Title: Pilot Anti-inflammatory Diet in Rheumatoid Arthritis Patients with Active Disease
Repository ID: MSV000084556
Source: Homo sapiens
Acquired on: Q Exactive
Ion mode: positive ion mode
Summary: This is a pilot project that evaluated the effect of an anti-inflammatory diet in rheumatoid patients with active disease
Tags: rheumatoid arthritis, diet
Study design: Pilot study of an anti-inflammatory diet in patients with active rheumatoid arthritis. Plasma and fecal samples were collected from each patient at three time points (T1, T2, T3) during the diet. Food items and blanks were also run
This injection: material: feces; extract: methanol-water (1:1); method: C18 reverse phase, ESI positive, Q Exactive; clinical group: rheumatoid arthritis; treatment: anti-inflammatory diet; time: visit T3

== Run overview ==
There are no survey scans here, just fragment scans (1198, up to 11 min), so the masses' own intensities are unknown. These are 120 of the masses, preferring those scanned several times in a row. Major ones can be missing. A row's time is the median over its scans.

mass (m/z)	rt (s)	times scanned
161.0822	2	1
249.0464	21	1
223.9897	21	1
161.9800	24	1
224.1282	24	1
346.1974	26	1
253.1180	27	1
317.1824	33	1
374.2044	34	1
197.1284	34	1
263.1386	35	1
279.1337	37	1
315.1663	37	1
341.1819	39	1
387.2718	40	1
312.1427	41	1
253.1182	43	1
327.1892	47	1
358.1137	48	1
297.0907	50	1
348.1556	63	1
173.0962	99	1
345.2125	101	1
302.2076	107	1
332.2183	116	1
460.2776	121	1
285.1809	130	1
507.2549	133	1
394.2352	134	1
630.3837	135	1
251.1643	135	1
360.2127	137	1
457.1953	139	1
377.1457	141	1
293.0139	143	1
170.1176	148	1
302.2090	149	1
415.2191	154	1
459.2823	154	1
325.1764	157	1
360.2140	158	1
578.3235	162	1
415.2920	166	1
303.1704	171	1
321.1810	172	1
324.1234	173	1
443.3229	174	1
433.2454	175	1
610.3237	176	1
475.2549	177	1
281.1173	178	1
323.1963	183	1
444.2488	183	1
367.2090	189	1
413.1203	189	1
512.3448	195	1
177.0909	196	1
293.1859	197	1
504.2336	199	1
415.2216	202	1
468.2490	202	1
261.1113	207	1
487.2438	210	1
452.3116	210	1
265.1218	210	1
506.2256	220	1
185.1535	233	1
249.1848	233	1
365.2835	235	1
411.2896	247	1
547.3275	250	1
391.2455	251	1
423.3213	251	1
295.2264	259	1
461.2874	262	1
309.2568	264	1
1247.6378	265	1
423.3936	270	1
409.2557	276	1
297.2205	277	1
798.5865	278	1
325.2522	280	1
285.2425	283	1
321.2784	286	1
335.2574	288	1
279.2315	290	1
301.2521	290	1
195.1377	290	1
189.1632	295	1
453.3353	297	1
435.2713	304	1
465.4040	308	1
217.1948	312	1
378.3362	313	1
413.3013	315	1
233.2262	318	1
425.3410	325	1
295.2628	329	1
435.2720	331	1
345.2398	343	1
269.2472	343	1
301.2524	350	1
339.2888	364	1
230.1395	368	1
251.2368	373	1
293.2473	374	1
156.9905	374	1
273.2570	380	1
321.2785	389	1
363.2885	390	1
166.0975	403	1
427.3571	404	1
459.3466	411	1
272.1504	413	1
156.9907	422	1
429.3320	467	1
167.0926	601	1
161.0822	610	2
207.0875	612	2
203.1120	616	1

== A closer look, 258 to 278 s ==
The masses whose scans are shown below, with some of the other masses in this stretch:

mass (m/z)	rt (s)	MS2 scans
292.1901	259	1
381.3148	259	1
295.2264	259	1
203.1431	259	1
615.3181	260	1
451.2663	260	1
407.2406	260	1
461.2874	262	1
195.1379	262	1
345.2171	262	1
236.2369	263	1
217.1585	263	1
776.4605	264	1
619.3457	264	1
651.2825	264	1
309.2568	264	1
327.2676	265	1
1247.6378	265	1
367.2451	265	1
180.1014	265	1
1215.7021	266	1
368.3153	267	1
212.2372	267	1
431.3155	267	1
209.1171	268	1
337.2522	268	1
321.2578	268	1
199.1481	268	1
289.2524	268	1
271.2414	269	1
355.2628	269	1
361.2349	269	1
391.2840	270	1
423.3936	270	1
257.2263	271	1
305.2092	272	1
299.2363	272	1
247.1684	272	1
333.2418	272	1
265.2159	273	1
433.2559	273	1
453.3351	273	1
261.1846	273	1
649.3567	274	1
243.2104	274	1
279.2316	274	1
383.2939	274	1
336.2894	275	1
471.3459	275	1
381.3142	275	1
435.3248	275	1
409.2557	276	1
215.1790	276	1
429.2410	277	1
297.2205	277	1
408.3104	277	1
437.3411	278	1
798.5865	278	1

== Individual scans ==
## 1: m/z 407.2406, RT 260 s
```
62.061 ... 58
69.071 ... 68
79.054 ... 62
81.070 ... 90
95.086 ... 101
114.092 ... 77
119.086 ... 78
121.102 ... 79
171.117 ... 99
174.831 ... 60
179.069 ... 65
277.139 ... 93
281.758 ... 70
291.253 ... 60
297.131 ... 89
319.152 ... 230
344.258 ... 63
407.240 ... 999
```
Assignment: Tentative composition C21H36NaO6+.

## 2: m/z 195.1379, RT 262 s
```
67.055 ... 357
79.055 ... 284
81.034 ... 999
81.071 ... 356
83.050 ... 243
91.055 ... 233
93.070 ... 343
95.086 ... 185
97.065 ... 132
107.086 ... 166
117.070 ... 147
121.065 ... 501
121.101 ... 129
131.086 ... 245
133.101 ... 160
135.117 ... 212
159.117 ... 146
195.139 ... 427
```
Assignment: The ion is C12H19O2+.

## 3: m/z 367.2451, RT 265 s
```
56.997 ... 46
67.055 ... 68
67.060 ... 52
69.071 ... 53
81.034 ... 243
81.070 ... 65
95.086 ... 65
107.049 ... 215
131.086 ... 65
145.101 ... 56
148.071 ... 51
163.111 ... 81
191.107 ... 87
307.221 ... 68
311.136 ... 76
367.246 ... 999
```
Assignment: Tentative composition C19H36NaO5+. A better scan would help confirm this.
Chance of each structure for C19H36O5 [M+Na]+: bempedoic acid, CC(C)(CCCCCC(O)CCCCCC(C)(C)C(=O)O)C(=O)O 11%; something else 89%

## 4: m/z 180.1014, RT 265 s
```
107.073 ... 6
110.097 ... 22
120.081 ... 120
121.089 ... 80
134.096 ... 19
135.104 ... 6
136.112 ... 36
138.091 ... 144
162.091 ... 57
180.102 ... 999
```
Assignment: The ion is C10H14NO2+.

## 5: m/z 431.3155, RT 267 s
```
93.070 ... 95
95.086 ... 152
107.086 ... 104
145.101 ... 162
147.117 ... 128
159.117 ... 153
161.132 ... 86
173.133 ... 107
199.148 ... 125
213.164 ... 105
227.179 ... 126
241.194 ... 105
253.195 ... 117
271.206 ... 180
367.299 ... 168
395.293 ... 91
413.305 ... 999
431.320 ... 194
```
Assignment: The ion is C27H43O4+. Class: Steroids and steroid derivatives.

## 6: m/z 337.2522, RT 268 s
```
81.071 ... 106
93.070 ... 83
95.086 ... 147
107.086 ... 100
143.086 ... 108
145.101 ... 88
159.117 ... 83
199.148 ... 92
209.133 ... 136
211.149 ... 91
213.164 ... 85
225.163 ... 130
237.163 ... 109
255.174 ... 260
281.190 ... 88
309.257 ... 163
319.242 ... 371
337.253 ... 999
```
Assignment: The ion is C24H33O+.

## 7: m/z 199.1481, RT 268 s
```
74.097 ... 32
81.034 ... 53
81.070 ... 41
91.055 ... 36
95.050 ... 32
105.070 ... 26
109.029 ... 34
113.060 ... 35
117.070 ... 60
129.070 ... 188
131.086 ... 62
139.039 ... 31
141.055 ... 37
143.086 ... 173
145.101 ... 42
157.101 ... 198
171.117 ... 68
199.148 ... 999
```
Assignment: The ion is C15H19+.

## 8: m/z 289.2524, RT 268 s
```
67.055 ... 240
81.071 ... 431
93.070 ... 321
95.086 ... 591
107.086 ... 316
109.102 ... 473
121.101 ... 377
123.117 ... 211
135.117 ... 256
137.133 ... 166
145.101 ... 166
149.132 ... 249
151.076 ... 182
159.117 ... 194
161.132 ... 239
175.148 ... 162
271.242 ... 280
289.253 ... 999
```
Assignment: The ion is C20H33O+.

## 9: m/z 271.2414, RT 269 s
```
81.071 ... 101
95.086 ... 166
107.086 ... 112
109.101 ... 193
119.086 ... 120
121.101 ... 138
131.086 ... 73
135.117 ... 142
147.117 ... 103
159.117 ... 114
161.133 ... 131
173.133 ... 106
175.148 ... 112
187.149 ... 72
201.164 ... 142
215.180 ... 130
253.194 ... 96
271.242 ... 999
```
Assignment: The ion is C20H31+.

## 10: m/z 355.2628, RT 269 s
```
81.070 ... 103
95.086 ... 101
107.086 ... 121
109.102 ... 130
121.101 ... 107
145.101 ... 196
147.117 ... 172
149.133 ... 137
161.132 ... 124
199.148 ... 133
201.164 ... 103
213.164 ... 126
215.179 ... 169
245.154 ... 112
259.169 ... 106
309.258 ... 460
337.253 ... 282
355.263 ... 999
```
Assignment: The ion is C24H35O2+. May be an in-source fragment.

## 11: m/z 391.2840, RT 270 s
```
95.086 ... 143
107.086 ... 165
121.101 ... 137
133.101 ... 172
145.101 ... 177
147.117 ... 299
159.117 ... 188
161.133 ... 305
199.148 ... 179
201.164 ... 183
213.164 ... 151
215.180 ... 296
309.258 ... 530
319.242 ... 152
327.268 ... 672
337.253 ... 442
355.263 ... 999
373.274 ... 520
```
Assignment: [M+H]+ of 12-Ketolithocholic acid (C24H38O4); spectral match. CC(CCC(=O)O)C1CCC2C3CCC4CC(O)CCC4(C)C3CC(=O)C12C Stereochemistry is not determined. Belongs to Steroids and steroid derivatives.

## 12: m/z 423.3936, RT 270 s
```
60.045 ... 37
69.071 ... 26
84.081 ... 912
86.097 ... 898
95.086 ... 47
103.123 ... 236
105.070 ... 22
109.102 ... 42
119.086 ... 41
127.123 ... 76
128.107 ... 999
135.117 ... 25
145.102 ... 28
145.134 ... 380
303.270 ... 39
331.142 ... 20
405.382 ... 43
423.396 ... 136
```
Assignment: Tentative composition C26H51N2O2+.

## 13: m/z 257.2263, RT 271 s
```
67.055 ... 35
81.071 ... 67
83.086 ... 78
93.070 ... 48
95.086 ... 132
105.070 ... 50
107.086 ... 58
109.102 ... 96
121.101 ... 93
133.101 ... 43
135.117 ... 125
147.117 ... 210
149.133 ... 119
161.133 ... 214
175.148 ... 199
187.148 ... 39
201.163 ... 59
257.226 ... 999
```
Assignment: The ion is C19H29+. Class: Steroids and steroid derivatives.
Chance of each structure: Androstane-3,17-diol, CC12CCC3C(CCC4CC(O)CCC43C)C1CCC2O as [M+H-2H2O]+ 12%; CC12CCCC1C1CC=C3CC(O)CCC3(C)C1CC2 as [M+H-H2O]+ 9%; CC12CCCC=C1CCC1C2CCC2(C)C(O)CCC12 as [M+H-H2O]+ 9%; something else 70%

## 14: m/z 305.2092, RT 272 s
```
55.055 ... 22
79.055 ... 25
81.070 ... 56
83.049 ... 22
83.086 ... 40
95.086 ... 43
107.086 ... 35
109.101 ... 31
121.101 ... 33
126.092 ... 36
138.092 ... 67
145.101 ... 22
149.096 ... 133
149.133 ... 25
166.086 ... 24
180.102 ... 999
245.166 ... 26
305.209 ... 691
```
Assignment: Small ions: 81.070 C6H9+.

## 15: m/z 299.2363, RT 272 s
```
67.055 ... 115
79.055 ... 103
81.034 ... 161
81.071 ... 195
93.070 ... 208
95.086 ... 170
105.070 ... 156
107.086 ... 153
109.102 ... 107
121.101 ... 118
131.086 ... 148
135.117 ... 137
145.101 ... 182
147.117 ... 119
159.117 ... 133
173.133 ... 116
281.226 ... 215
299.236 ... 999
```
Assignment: The ion is C21H31O+.

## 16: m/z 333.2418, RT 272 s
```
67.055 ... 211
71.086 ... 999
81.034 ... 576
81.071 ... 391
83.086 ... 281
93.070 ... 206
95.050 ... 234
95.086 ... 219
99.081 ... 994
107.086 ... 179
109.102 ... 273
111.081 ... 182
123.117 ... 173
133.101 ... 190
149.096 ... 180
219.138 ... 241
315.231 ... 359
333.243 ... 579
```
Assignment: The ion is C21H33O3+.

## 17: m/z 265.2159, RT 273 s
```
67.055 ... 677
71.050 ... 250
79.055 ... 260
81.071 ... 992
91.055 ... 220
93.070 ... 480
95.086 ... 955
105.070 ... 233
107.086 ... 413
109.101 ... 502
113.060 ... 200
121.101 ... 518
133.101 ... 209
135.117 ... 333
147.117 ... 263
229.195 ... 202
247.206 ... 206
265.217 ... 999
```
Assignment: The ion is C17H29O2+. Class: Fatty Acyls.

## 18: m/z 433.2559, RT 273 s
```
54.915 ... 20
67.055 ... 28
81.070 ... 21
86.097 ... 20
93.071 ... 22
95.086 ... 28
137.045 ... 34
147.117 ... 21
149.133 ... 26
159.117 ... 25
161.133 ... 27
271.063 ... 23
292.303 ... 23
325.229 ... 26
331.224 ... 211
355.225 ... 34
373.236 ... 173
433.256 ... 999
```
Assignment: Ion C23H38NaO6+, likely [M+Na]+ of C23H38O6; structure open.

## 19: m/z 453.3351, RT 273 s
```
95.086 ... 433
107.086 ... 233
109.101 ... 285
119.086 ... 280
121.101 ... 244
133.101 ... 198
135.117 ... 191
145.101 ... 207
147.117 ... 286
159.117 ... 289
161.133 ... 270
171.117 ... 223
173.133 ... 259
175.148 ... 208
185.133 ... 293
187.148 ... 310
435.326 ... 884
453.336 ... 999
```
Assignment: The ion is C30H45O3+.

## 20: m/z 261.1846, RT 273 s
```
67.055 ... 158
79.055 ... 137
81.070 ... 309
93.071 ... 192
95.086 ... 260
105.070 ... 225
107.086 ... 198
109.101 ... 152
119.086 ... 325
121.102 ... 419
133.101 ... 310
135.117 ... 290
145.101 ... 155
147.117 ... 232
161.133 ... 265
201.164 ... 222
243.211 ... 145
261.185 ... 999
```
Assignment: The ion is C17H25O2+.

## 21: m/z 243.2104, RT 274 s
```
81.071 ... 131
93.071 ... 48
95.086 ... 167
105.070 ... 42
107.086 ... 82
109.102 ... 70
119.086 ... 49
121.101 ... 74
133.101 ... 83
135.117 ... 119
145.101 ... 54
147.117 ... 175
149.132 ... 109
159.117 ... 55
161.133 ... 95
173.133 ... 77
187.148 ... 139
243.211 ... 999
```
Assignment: The ion is C18H27+.

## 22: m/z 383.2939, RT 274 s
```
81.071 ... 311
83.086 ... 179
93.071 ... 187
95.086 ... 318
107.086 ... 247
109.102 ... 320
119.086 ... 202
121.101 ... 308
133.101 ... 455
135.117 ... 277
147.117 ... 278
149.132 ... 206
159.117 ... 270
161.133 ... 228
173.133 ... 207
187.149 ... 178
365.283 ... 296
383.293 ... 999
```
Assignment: The ion is C26H39O2+.

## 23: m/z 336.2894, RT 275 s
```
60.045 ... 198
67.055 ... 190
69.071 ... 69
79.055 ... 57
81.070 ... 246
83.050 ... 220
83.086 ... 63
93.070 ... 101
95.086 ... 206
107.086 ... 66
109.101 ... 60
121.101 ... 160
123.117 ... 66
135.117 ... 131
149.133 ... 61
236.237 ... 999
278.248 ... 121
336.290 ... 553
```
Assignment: The ion is C21H38NO2+.

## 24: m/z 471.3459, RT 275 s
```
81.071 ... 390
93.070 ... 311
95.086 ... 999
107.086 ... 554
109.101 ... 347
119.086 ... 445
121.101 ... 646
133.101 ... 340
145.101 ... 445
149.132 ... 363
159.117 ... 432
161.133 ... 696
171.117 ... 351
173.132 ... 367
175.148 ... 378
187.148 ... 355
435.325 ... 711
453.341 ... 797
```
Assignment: Mass differences fit 2 H2O to 435.325. Small ions: 161.133 C12H17+, 121.101 C9H13+, 119.086 C9H11+, 107.086 C8H11+, 95.086 C7H11+.

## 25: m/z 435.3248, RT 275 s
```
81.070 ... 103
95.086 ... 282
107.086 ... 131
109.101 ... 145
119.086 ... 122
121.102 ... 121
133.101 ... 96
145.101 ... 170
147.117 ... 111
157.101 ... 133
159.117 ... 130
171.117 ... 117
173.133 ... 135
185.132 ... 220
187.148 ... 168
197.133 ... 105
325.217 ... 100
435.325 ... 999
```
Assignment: The ion is C30H43O2+.

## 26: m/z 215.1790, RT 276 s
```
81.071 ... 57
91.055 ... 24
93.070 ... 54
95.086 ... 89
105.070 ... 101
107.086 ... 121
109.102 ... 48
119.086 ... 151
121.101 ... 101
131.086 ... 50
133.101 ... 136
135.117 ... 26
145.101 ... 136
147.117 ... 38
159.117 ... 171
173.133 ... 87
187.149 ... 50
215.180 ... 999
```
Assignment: The ion is C16H23+.

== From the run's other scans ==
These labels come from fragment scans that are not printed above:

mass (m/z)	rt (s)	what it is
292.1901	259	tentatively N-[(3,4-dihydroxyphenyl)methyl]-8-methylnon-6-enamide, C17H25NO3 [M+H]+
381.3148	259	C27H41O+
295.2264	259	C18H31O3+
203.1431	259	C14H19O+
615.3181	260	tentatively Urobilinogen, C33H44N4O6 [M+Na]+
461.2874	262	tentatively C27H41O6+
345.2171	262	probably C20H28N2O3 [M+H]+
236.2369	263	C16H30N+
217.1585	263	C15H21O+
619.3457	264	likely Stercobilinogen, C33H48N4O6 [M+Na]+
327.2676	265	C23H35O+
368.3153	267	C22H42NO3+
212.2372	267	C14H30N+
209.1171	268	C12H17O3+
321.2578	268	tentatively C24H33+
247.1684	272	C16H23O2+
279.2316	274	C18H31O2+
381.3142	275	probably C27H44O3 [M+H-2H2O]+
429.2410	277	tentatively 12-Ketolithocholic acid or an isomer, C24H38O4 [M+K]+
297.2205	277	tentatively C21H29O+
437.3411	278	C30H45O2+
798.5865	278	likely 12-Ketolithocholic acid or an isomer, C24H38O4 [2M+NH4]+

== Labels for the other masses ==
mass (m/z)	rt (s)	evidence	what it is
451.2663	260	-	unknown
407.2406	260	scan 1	tentatively C21H36NaO6+
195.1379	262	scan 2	C12H19O2+
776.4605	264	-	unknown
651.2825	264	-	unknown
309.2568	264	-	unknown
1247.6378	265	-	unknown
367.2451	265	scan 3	tentatively C19H36NaO5+
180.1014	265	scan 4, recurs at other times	C10H14NO2+ (perhaps background, or a peak's tail)
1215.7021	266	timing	probably [2M+Na]+ of the molecule that gives 619.3457 (likely Stercobilinogen)
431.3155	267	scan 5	C27H43O4+
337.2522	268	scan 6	C24H33O+
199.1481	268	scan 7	C15H19+
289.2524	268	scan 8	C20H33O+
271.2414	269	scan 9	C20H31+
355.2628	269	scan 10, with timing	probably [M+H-2H2O]+ of the molecule that gives 391.2840 (putatively 12-Ketolithocholic acid)
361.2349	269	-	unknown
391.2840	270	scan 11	putatively 12-Ketolithocholic acid, C24H38O4 [M+H]+
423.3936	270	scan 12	tentatively C26H51N2O2+
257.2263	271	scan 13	C19H29+
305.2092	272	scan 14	unknown
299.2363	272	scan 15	C21H31O+
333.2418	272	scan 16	C21H33O3+
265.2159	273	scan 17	C17H29O2+
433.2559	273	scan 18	probably C23H38O6 [M+Na]+
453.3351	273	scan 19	C30H45O3+
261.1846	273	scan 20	C17H25O2+
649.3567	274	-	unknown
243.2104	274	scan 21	C18H27+
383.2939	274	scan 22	C26H39O2+
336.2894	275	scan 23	C21H38NO2+
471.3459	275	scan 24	unknown
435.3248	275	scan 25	C30H43O2+
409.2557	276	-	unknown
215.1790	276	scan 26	C16H23+
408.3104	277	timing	probably [M+NH4]+ of the molecule that gives 798.5865 (likely 12-Ketolithocholic acid or an isomer)

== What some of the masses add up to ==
- At 264 s, 2 masses probably come from one molecule, likely Stercobilinogen (C33H48N4O6): 619.3457 [M+Na]+ and 1215.7021 [2M+Na]+.
- At 270 s, 2 masses probably come from one molecule, putatively 12-Ketolithocholic acid (C24H38O4): 391.2840 [M+H]+ and 355.2628 [M+H-2H2O]+.
- At 278 s, 2 masses probably come from one molecule, likely 12-Ketolithocholic acid or an isomer (C24H38O4): 798.5865 [2M+NH4]+ and 408.3104 [M+NH4]+.